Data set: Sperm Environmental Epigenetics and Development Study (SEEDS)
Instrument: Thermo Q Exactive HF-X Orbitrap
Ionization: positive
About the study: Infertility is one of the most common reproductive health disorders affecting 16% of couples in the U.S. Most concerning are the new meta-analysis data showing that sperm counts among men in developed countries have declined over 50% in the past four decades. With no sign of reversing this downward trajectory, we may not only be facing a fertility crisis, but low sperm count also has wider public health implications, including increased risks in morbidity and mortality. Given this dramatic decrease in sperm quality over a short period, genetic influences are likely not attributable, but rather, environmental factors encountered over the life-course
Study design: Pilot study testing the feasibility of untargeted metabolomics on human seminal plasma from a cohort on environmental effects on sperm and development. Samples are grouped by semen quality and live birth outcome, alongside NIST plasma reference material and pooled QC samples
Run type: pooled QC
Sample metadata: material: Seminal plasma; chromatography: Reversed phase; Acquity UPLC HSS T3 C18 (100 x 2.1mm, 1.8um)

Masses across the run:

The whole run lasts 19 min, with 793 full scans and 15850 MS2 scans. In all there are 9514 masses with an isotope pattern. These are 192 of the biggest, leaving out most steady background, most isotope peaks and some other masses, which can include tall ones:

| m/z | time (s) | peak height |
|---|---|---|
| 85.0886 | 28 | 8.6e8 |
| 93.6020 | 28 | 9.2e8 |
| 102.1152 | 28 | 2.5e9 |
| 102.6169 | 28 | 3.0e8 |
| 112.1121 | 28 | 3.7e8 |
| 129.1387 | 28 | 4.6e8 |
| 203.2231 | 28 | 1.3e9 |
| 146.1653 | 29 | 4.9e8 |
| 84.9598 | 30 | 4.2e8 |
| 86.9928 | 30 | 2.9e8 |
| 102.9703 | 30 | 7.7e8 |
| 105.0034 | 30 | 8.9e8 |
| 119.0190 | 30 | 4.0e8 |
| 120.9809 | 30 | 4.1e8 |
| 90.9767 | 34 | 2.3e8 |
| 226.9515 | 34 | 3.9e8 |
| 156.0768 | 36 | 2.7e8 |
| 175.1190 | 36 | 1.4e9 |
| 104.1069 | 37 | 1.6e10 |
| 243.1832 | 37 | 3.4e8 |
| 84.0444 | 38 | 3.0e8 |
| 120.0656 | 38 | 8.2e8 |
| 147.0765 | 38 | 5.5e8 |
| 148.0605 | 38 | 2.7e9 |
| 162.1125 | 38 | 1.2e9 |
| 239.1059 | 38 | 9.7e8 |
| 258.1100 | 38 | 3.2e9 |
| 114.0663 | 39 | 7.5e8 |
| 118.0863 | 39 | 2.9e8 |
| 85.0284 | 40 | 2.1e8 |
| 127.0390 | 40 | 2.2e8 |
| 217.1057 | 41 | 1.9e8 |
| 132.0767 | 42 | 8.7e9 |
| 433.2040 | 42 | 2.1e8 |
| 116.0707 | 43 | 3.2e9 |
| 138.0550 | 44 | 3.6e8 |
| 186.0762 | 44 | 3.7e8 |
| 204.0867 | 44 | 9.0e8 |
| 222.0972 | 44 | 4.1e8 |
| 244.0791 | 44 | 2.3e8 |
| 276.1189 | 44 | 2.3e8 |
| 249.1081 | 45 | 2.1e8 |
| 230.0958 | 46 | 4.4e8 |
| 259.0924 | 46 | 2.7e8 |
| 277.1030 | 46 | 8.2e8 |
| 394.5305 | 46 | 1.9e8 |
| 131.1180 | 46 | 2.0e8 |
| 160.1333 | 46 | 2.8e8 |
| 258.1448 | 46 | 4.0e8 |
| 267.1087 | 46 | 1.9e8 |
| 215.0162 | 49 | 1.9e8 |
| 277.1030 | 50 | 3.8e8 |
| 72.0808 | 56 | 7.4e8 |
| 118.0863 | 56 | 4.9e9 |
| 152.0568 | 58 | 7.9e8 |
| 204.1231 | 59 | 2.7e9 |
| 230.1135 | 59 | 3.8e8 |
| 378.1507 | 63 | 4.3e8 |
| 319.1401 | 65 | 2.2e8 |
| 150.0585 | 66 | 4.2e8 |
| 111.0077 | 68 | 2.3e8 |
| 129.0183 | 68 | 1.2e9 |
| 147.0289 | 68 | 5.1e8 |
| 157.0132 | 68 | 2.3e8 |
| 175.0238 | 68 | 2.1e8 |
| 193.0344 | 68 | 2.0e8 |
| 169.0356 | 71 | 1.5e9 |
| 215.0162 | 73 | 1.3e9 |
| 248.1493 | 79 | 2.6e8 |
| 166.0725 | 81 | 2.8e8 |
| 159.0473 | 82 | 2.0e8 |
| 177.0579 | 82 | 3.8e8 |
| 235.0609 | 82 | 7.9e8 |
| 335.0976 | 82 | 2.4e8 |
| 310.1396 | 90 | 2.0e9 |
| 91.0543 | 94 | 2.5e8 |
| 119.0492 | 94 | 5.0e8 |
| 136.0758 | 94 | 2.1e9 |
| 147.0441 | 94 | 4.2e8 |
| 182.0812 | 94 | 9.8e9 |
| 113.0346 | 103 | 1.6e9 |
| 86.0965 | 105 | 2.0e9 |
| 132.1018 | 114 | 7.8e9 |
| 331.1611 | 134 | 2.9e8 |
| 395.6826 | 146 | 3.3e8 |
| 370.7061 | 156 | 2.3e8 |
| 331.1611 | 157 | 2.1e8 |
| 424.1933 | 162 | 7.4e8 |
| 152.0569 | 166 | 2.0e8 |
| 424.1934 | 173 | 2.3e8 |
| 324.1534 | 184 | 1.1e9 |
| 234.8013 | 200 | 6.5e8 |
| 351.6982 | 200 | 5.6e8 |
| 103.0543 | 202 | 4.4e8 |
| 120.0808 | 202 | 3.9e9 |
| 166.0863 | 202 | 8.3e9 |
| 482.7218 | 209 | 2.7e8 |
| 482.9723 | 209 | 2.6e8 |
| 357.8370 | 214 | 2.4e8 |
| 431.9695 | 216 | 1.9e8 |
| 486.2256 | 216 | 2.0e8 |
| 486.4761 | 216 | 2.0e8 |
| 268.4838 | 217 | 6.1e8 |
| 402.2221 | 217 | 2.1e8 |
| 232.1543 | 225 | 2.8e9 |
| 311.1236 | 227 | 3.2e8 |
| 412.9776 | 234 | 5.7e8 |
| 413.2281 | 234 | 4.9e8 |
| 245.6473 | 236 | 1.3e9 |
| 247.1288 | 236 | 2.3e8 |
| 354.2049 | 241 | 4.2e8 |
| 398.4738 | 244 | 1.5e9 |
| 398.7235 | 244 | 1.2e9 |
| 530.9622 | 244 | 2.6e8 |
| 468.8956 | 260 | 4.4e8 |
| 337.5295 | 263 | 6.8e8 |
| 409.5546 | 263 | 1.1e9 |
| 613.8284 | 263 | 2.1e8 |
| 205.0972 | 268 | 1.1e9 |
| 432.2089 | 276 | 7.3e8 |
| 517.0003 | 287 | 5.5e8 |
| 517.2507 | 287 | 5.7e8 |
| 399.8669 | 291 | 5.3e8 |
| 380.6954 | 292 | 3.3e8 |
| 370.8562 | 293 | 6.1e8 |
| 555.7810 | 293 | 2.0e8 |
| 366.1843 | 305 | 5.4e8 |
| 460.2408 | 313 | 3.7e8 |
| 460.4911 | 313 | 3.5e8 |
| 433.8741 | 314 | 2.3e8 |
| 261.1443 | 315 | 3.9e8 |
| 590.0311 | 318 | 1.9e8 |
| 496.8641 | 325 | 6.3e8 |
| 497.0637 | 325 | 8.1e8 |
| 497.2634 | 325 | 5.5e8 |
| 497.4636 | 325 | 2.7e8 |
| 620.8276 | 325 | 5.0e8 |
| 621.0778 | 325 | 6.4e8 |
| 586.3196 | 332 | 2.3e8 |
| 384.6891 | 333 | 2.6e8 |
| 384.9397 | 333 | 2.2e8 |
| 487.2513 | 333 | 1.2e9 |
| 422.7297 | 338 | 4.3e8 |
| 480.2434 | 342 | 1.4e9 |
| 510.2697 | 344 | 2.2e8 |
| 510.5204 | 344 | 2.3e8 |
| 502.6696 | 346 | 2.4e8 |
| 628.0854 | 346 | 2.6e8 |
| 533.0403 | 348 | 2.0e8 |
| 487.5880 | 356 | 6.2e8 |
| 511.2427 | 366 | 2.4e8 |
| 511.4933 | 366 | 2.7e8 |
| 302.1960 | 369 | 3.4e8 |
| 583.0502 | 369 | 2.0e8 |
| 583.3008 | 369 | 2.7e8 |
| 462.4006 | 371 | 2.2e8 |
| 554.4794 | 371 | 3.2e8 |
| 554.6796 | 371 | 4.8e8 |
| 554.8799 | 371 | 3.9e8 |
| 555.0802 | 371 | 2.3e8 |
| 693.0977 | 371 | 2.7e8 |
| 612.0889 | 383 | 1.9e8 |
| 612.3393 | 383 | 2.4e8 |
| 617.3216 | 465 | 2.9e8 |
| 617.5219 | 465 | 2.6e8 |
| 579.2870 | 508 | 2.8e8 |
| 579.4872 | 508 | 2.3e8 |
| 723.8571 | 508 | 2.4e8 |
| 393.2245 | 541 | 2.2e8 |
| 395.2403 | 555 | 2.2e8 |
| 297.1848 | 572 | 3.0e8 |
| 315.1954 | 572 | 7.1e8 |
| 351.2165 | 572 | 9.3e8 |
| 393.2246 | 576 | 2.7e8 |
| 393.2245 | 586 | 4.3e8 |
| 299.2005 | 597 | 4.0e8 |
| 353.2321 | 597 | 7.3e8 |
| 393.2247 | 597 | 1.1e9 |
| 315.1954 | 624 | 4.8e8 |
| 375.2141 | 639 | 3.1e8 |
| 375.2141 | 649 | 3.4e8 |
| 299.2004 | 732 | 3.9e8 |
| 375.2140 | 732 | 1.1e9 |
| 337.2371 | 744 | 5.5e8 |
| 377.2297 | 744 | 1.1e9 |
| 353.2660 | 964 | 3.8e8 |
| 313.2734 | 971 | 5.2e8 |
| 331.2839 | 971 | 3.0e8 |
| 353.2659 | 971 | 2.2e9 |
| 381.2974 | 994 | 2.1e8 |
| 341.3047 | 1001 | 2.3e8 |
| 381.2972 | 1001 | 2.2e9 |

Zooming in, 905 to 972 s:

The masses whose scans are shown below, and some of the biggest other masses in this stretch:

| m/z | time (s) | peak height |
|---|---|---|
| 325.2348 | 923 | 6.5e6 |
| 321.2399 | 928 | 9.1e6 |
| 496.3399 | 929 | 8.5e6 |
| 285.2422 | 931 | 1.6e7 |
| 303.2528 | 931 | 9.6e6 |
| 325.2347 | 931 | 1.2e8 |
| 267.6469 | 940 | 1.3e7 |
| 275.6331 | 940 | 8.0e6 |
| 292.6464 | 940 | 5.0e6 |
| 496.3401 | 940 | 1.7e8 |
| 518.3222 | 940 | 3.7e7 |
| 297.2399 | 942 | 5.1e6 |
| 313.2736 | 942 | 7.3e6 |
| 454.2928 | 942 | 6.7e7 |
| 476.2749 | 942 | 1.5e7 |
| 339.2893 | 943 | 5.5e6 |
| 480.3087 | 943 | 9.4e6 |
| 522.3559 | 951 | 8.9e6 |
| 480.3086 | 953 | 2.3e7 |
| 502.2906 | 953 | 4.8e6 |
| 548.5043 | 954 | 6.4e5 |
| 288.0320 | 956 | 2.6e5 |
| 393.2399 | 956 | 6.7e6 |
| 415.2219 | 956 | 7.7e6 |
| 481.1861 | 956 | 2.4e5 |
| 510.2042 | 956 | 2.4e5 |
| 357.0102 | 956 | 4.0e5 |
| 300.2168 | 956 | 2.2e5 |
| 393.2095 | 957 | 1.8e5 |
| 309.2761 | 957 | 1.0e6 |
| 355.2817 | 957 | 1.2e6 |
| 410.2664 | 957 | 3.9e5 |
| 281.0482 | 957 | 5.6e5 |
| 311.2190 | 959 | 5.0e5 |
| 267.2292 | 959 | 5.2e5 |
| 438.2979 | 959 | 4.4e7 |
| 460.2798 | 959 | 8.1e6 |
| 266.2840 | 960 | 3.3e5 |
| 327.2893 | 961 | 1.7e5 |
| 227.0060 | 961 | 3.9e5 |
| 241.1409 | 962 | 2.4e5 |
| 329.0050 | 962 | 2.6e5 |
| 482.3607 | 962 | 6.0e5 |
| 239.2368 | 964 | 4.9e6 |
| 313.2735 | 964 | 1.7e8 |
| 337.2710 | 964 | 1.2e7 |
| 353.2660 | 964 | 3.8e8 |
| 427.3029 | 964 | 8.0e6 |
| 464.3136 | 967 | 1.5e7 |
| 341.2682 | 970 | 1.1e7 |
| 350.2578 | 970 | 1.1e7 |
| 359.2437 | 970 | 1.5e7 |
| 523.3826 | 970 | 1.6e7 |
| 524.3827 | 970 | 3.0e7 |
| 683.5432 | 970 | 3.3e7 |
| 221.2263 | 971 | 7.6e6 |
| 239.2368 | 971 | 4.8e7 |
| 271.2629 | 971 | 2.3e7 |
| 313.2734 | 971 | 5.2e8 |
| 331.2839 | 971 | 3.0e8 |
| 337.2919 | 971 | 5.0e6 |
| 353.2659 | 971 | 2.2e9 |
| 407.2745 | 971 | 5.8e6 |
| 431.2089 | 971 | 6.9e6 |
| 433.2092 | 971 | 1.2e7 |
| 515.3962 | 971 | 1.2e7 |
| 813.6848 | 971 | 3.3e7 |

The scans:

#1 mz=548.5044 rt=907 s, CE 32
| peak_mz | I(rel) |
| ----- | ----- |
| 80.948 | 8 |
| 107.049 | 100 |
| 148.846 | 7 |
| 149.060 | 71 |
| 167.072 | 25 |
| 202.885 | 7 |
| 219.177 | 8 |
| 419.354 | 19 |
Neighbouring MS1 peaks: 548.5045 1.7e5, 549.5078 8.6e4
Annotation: [M+NH4]+ of C35H62O3; probably Irganox 1076, CCCCCCCCCCCCCCCCCCOC(=O)CCc1cc(C(C)(C)C)c(O)c(C(C)(C)C)c1 or a near isomer.
Assigned peaks: 107.049 C7H7O+ | 149.060 C9H9O2+

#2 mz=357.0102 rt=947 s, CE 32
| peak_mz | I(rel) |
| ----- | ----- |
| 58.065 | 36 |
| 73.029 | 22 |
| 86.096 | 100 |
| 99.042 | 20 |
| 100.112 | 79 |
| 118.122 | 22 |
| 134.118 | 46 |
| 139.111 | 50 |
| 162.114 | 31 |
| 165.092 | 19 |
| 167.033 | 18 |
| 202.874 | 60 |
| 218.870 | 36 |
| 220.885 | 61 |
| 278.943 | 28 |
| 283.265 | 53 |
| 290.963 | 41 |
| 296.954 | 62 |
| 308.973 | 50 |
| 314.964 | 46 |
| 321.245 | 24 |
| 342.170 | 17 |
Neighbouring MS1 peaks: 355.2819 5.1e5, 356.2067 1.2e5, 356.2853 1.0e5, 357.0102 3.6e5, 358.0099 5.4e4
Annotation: Likely inorganic or metal-containing ion.

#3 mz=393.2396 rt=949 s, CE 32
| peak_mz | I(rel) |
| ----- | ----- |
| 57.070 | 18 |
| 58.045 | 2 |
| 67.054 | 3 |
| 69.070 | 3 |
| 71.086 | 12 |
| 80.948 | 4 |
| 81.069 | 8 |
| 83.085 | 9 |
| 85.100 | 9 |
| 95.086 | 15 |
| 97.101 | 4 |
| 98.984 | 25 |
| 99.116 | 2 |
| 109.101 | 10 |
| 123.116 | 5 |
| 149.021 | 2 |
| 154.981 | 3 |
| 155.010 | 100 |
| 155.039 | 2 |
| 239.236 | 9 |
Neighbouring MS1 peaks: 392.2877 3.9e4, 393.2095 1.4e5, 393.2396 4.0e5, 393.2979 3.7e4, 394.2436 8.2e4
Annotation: The ion is C19H38O6P+.
Assigned peaks: 57.070 C4H9+ | 71.086 C5H11+ | 81.069 C6H9+ | 83.085 C6H11+ | 85.100 C6H13+ | 95.086 C7H11+ | 98.984 H4O4P+ | 109.101 C8H13+ | 123.116 C9H15+ | 155.010 C3H8O5P+

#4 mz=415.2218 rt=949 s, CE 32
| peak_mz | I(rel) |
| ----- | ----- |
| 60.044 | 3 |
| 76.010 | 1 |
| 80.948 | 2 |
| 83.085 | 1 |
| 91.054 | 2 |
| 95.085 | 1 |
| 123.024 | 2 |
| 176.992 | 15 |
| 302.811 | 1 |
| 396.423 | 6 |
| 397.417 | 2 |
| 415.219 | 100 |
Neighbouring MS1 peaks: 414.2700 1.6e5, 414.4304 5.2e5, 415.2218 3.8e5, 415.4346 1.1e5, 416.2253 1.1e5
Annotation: Elutes with scan 3, and the two masses fit one molecule, C19H37O6P, as [M+H]+ there and [M+Na]+ here. Going by this scan only: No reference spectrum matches. No formula scored well. Fragments with one fitting formula: 95.085 C7H11+, 60.044 C2H6NO+.

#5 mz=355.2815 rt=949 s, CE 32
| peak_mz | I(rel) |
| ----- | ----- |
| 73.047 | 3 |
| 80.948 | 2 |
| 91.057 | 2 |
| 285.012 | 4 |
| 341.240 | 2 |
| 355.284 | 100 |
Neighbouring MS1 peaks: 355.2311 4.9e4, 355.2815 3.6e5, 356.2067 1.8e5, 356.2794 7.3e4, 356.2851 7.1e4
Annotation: Likely siloxane background ion.

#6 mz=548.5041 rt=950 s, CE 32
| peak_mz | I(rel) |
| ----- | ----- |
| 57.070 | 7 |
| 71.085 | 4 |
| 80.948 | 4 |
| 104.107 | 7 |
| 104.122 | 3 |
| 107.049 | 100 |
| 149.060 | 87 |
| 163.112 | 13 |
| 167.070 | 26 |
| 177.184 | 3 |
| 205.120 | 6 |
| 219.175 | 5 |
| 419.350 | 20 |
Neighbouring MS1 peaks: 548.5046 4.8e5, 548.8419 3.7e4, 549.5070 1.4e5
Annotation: [M+NH4]+ of C35H62O3; probably Irganox 1076, CCCCCCCCCCCCCCCCCCOC(=O)CCc1cc(C(C)(C)C)c(O)c(C(C)(C)C)c1 or a near isomer.
Assigned peaks: 57.070 C4H9+ | 71.085 C5H11+ | 107.049 C7H7O+ | 149.060 C9H9O2+ | 163.112 C11H15O+ | 167.070 C9H11O3+ | 219.175 C15H23O+

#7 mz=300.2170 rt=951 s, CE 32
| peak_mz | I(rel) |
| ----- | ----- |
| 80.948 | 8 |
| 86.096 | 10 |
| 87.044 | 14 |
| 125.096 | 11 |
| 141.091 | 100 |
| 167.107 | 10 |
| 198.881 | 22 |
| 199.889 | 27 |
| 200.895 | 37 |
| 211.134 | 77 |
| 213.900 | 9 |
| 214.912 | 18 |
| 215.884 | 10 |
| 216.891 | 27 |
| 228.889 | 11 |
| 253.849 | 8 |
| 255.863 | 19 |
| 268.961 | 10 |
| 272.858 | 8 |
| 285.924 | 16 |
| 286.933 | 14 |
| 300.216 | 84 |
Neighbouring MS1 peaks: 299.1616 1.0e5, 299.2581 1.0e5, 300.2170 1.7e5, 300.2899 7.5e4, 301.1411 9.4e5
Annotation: Tentative composition C16H30NO4+.
Assigned peaks: 87.044 C4H7O2+ | 125.096 C8H13O+ | 141.091 C8H13O2+ | 167.107 C10H15O2+ | 211.134 C12H19O3+ | 300.216 C16H30NO4+ (precursor)

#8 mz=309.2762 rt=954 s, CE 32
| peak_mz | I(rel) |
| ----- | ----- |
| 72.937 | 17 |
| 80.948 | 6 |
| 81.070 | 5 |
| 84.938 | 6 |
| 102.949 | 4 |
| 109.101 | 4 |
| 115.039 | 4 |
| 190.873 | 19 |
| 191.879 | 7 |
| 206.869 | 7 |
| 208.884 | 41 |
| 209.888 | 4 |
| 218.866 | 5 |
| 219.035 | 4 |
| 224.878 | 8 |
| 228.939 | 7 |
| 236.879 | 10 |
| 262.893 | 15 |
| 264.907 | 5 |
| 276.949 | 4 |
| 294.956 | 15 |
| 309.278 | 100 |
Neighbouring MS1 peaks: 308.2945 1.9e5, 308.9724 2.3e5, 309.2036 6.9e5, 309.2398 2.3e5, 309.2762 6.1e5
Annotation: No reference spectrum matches. No formula scored well. Fragments with one fitting formula: 109.101 C8H13+, 81.070 C6H9+. The spectrum may be mixed.

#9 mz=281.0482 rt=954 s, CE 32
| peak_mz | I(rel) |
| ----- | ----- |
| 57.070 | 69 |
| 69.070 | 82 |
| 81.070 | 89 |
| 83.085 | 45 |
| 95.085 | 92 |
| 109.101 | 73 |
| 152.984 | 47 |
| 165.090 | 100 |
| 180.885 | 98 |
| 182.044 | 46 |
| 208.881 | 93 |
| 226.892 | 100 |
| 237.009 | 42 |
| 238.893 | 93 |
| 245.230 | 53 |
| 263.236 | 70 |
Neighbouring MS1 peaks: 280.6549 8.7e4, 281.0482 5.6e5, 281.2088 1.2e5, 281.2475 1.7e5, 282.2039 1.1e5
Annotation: Likely inorganic or metal-containing ion. A better scan would help confirm this.

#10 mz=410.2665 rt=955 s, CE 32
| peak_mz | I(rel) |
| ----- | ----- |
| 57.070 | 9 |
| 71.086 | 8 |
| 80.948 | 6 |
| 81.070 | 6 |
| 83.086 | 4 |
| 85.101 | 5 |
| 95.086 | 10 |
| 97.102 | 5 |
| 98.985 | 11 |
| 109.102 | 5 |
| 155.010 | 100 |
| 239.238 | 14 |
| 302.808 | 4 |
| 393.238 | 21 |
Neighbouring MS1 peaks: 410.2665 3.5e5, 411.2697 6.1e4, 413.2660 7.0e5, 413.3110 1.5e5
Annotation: Appears at about the same time as scan 3, and the two masses fit one molecule, C19H37O6P, as [M+H]+ there and [M+NH4]+ here. [M+NH4]+ of C19H37O6P; probably CPA(16:0/0:0), CCCCCCCCCCCCCCCC(=O)OCC1COP(=O)(O)O1 or a near isomer.
Assigned peaks: 57.070 C4H9+ | 71.086 C5H11+ | 81.070 C6H9+ | 85.101 C6H13+ | 95.086 C7H11+ | 97.102 C7H13+ | 98.985 H4O4P+ | 109.102 C8H13+ | 155.010 C3H8O5P+ | 239.238 C16H31O+

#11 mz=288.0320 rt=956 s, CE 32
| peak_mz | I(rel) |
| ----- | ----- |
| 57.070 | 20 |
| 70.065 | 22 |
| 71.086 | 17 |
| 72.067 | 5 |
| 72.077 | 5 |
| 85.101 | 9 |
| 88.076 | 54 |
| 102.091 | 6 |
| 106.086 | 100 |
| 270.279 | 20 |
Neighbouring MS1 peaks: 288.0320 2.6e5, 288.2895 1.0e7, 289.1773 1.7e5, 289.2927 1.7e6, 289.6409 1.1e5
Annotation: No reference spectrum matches. No formula scored well. Fragments with one fitting formula: 85.101 C6H13+, 71.086 C5H11+, 70.065 C4H8N+, 57.070 C4H9+. The spectrum may be mixed.

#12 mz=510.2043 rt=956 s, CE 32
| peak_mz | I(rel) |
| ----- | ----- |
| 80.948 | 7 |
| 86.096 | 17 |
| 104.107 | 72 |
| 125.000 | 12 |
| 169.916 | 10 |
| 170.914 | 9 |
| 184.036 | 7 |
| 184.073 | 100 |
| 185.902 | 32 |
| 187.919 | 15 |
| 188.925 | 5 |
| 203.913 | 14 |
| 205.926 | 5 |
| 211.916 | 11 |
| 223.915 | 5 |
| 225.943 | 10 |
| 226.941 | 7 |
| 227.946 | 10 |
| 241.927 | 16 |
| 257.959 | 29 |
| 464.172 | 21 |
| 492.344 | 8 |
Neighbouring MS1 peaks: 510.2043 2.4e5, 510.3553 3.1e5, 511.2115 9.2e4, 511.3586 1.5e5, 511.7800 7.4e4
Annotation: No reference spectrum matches. No formula scored well. Fragments with one fitting formula: 104.107 C5H14NO+, 86.096 C5H12N+. The spectrum may be mixed.

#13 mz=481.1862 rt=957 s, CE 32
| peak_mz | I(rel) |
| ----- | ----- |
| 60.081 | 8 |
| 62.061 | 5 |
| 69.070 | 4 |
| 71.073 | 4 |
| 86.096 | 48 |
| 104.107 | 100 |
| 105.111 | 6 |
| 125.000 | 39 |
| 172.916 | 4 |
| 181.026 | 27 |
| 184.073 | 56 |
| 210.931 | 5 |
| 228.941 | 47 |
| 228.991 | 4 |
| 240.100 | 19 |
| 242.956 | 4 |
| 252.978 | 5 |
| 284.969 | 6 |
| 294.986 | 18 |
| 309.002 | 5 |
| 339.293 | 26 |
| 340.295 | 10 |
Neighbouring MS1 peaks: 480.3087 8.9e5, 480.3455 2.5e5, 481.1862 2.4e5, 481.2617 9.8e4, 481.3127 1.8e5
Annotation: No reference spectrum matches. No formula scored well. Fragments with one fitting formula: 104.107 C5H14NO+, 86.096 C5H12N+, 60.081 C3H10N+. The spectrum may be mixed.

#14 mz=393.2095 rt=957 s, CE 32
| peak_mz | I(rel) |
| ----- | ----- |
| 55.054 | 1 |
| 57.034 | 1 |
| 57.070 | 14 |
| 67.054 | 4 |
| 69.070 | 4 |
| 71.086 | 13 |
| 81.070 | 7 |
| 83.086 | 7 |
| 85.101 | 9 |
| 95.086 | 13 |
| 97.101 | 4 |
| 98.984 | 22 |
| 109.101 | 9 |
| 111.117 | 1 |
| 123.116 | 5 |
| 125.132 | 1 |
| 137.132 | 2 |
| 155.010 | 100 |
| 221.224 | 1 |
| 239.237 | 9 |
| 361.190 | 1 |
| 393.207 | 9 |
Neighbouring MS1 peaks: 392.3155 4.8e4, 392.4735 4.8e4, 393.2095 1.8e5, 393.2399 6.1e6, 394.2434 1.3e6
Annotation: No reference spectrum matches. Candidate ion formulas, none certain: C16H34NaO9+, score 0.40. Fragments with one fitting formula: 109.101 C8H13+, 95.086 C7H11+, 85.101 C6H13+, 83.086 C6H11+, 81.070 C6H9+, 71.086 C5H11+, 57.070 C4H9+. The spectrum may be mixed.

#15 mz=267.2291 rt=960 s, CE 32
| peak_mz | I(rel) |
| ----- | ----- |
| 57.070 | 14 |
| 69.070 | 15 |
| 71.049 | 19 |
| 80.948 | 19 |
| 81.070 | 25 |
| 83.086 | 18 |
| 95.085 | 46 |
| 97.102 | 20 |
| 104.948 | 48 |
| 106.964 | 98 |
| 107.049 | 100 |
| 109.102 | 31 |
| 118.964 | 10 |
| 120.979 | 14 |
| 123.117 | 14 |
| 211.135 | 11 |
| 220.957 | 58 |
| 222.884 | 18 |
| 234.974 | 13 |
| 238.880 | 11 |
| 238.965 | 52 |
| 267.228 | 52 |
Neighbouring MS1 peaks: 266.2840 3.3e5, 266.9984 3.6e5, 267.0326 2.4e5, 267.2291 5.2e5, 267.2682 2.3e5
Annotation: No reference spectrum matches. No formula scored well. Fragments with one fitting formula: 57.070 C4H9+. The spectrum may be mixed.

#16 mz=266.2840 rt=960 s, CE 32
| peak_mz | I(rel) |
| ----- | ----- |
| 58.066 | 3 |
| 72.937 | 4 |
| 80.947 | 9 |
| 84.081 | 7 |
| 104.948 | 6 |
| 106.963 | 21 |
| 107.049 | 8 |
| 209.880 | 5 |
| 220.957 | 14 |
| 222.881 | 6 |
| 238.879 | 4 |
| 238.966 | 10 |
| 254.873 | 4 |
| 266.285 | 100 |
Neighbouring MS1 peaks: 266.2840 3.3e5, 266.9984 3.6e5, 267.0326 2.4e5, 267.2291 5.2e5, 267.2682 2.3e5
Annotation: Tentative composition C18H36N+. May be an in-source fragment. The spectrum may be mixed.

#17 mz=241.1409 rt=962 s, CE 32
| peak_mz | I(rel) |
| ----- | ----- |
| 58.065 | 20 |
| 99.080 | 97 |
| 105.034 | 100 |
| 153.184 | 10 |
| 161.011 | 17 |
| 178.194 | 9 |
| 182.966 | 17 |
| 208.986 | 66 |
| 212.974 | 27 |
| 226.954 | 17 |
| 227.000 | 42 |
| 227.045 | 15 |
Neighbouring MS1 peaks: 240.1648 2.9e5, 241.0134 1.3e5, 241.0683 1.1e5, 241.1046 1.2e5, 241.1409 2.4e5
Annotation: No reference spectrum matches. No formula scored well. Fragments with one fitting formula: 99.080 C6H11O+, 58.065 C3H8N+. The spectrum may be mixed.

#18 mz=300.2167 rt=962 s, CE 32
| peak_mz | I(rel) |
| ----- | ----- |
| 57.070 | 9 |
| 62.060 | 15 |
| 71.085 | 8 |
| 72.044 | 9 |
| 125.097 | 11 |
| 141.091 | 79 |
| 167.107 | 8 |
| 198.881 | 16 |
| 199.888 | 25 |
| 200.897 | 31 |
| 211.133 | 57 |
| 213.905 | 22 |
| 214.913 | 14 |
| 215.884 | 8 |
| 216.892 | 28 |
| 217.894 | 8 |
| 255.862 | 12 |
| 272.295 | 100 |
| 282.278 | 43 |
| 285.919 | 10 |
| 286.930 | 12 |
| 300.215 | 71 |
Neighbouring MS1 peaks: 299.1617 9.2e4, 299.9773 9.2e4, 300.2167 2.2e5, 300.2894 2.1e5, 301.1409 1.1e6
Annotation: Tentative composition C16H30NO4+. The call may need more than this one scan. The spectrum may be mixed.

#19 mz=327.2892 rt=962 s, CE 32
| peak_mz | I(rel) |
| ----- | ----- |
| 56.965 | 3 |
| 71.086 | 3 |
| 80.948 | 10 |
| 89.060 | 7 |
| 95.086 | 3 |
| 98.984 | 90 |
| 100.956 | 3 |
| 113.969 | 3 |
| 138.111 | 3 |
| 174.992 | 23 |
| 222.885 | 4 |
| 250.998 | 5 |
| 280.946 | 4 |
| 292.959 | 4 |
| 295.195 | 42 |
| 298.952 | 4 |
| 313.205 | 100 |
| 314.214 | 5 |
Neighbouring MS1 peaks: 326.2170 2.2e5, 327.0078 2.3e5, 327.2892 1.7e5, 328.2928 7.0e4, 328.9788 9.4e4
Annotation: Tentative composition C20H39O3+. The call may need more than this one scan. Much of the strong signal is not assigned to this ion. The spectrum may be mixed.

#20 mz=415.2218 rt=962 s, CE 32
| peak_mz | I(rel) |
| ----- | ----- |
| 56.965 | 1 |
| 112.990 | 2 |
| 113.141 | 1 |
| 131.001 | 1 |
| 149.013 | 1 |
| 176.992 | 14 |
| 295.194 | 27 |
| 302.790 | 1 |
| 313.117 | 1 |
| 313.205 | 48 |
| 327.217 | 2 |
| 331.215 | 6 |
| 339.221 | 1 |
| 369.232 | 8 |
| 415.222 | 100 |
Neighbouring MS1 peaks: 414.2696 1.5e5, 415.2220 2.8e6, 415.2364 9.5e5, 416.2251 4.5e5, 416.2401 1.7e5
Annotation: Appears at about the same time as scan 10, and the two masses fit one molecule, C19H37O6P, as [M+NH4]+ there and [M+Na]+ here. The ion is then C19H37NaO6P+.

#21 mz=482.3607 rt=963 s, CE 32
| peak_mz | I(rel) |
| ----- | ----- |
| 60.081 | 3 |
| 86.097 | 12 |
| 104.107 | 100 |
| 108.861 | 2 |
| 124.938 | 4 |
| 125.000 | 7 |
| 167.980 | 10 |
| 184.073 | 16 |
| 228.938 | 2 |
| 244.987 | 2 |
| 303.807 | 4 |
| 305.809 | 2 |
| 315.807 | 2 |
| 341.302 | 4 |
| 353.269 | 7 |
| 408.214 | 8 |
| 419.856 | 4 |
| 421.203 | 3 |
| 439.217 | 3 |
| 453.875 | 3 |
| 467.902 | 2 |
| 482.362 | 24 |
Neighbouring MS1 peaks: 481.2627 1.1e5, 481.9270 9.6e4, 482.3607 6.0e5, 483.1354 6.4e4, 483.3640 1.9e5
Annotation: Tentatively the lipid LPC O-16:0 (C24H52NO6P, [M+H]+). Another ion of the same compound would help confirm this.
Assigned peaks: 86.097 C5H12N+ | 104.107 C5H14NO+ | 125.000 C2H6O4P+ | 184.073 C5H15NO4P+ | 482.362 C24H53NO6P+ (precursor)

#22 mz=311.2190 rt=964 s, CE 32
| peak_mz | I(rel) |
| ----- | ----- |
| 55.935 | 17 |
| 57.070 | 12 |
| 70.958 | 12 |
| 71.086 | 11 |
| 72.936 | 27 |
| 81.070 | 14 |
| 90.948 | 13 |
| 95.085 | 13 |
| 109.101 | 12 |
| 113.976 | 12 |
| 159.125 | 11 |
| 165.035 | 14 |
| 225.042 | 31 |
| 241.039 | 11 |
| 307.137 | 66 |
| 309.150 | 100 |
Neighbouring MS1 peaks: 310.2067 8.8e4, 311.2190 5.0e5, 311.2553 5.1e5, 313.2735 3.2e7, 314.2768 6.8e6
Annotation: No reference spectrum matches. No formula scored well. Fragments with one fitting formula: 109.101 C8H13+, 95.085 C7H11+, 81.070 C6H9+, 71.086 C5H11+, 57.070 C4H9+. The spectrum may be mixed.

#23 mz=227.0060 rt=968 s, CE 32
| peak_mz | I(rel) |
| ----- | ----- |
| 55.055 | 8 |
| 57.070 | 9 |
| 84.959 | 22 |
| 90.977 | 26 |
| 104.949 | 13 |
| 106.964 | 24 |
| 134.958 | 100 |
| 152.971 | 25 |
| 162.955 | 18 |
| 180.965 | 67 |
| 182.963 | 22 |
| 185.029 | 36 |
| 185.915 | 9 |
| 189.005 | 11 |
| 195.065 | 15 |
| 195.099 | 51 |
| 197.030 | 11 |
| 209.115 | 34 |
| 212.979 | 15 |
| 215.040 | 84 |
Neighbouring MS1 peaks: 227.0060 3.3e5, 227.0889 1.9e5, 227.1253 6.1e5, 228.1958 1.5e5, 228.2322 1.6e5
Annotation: Likely nickel adduct ion: NiC6H12NO3Na+. The spectrum may be mixed.

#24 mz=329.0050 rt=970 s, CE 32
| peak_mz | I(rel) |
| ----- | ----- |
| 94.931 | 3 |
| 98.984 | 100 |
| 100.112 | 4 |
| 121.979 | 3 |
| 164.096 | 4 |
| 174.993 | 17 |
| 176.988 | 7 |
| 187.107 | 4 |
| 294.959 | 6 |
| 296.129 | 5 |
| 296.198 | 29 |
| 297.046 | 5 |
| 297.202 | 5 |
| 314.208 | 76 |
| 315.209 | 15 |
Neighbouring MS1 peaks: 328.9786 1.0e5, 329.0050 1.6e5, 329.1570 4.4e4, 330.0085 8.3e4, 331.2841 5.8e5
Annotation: Likely inorganic or metal-containing ion. A better scan would help confirm this.

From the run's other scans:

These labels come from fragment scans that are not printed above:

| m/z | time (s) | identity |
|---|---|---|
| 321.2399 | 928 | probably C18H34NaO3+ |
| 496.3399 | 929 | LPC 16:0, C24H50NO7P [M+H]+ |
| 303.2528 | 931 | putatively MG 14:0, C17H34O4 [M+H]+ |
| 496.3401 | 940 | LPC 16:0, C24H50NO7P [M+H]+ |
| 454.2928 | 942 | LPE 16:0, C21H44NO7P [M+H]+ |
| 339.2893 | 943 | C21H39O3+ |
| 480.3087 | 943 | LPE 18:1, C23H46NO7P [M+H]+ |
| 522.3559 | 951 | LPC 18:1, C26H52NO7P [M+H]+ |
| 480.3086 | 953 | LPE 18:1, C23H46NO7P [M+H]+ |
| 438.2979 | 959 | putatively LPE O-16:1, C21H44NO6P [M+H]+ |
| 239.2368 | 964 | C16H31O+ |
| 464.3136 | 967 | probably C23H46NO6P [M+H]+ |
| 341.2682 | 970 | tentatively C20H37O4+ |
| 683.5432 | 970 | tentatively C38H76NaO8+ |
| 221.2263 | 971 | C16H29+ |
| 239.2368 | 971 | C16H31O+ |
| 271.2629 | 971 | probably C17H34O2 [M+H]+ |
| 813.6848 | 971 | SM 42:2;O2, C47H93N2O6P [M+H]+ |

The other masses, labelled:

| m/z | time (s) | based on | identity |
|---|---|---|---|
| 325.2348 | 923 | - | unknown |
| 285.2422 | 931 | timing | probably [M+H-H2O]+ of the molecule that gives 303.2528 (putatively MG 14:0) |
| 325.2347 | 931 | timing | probably [M+Na]+ of the molecule that gives 303.2528 (putatively MG 14:0) |
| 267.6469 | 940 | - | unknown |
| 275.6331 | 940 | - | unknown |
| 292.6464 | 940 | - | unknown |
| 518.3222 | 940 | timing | probably [M+Na]+ of the molecule that gives 496.3401 (LPC 16:0) |
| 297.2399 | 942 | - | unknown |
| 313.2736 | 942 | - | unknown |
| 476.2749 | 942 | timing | probably [M+Na]+ of the molecule that gives 454.2928 (LPE 16:0) |
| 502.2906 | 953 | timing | probably [M+Na]+ of the molecule that gives 480.3086 (LPE 18:1) |
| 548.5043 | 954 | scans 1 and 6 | likely Irganox 1076 or an isomer, C35H62O3 [M+NH4]+, usually a lab contaminant |
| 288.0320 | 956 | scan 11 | unknown |
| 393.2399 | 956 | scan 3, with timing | probably [M+H]+ of the molecule that gives 410.2664 (likely CPA(16:0/0:0) or an isomer) |
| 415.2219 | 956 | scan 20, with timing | probably [M+Na]+ of the molecule that gives 410.2664 (likely CPA(16:0/0:0) or an isomer) |
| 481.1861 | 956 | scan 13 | unknown |
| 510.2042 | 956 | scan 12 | unknown |
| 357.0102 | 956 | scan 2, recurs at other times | probably an inorganic or metal-containing ion (perhaps background, or a peak's tail) |
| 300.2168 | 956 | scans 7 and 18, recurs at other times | tentatively C16H30NO4+ (perhaps background, or a peak's tail) |
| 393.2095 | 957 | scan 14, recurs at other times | unknown (perhaps background, or a peak's tail) |
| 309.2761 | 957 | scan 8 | unknown |
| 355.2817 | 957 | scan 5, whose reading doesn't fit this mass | unknown |
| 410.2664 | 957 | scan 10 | likely CPA(16:0/0:0) or an isomer, C19H37O6P [M+NH4]+ |
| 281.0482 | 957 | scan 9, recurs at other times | probably an inorganic or metal-containing ion (perhaps background, or a peak's tail) |
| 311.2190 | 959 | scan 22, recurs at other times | unknown (perhaps background, or a peak's tail) |
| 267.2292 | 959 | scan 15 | unknown |
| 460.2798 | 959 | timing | probably [M+Na]+ of the molecule that gives 438.2979 (putatively LPE O-16:1) |
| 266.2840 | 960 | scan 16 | tentatively C18H36N+ (the spectrum may be mixed) |
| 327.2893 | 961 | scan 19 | tentatively C20H39O3+ (the spectrum may be mixed) |
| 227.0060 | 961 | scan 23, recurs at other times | probably a nickel adduct ion (perhaps background, or a peak's tail) |
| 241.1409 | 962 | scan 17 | unknown |
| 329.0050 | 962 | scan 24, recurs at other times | probably an inorganic or metal-containing ion (perhaps background, or a peak's tail) |
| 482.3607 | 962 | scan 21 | tentatively LPC O-16:0, C24H52NO6P [M+H]+ |
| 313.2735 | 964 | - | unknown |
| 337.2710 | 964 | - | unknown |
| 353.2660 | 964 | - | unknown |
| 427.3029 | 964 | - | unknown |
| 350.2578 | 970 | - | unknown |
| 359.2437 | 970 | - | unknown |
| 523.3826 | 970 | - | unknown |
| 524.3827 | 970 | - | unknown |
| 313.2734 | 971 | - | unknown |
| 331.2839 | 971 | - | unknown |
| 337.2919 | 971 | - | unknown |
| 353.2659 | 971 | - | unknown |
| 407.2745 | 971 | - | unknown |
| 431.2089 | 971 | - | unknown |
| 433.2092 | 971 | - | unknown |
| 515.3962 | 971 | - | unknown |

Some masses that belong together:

- At 931 s, 3 masses probably come from one molecule, putatively MG 14:0 (C17H34O4): 303.2528 [M+H]+, 325.2347 [M+Na]+ and 285.2422 [M+H-H2O]+.
- At 940 s, 2 masses probably come from one molecule, LPC 16:0 (C24H50NO7P): 496.3401 [M+H]+ and 518.3222 [M+Na]+.
- At 942 s, 2 masses probably come from one molecule, LPE 16:0 (C21H44NO7P): 454.2928 [M+H]+ and 476.2749 [M+Na]+.
- At 953 s, 2 masses probably come from one molecule, LPE 18:1 (C23H46NO7P): 480.3086 [M+H]+ and 502.2906 [M+Na]+.
- At 957 s, 3 masses probably come from one molecule, likely CPA(16:0/0:0) or an isomer (C19H37O6P): 410.2664 [M+NH4]+, 393.2399 [M+H]+ and 415.2219 [M+Na]+.
- At 959 s, 2 masses probably come from one molecule, putatively LPE O-16:1 (C21H44NO6P): 438.2979 [M+H]+ and 460.2798 [M+Na]+.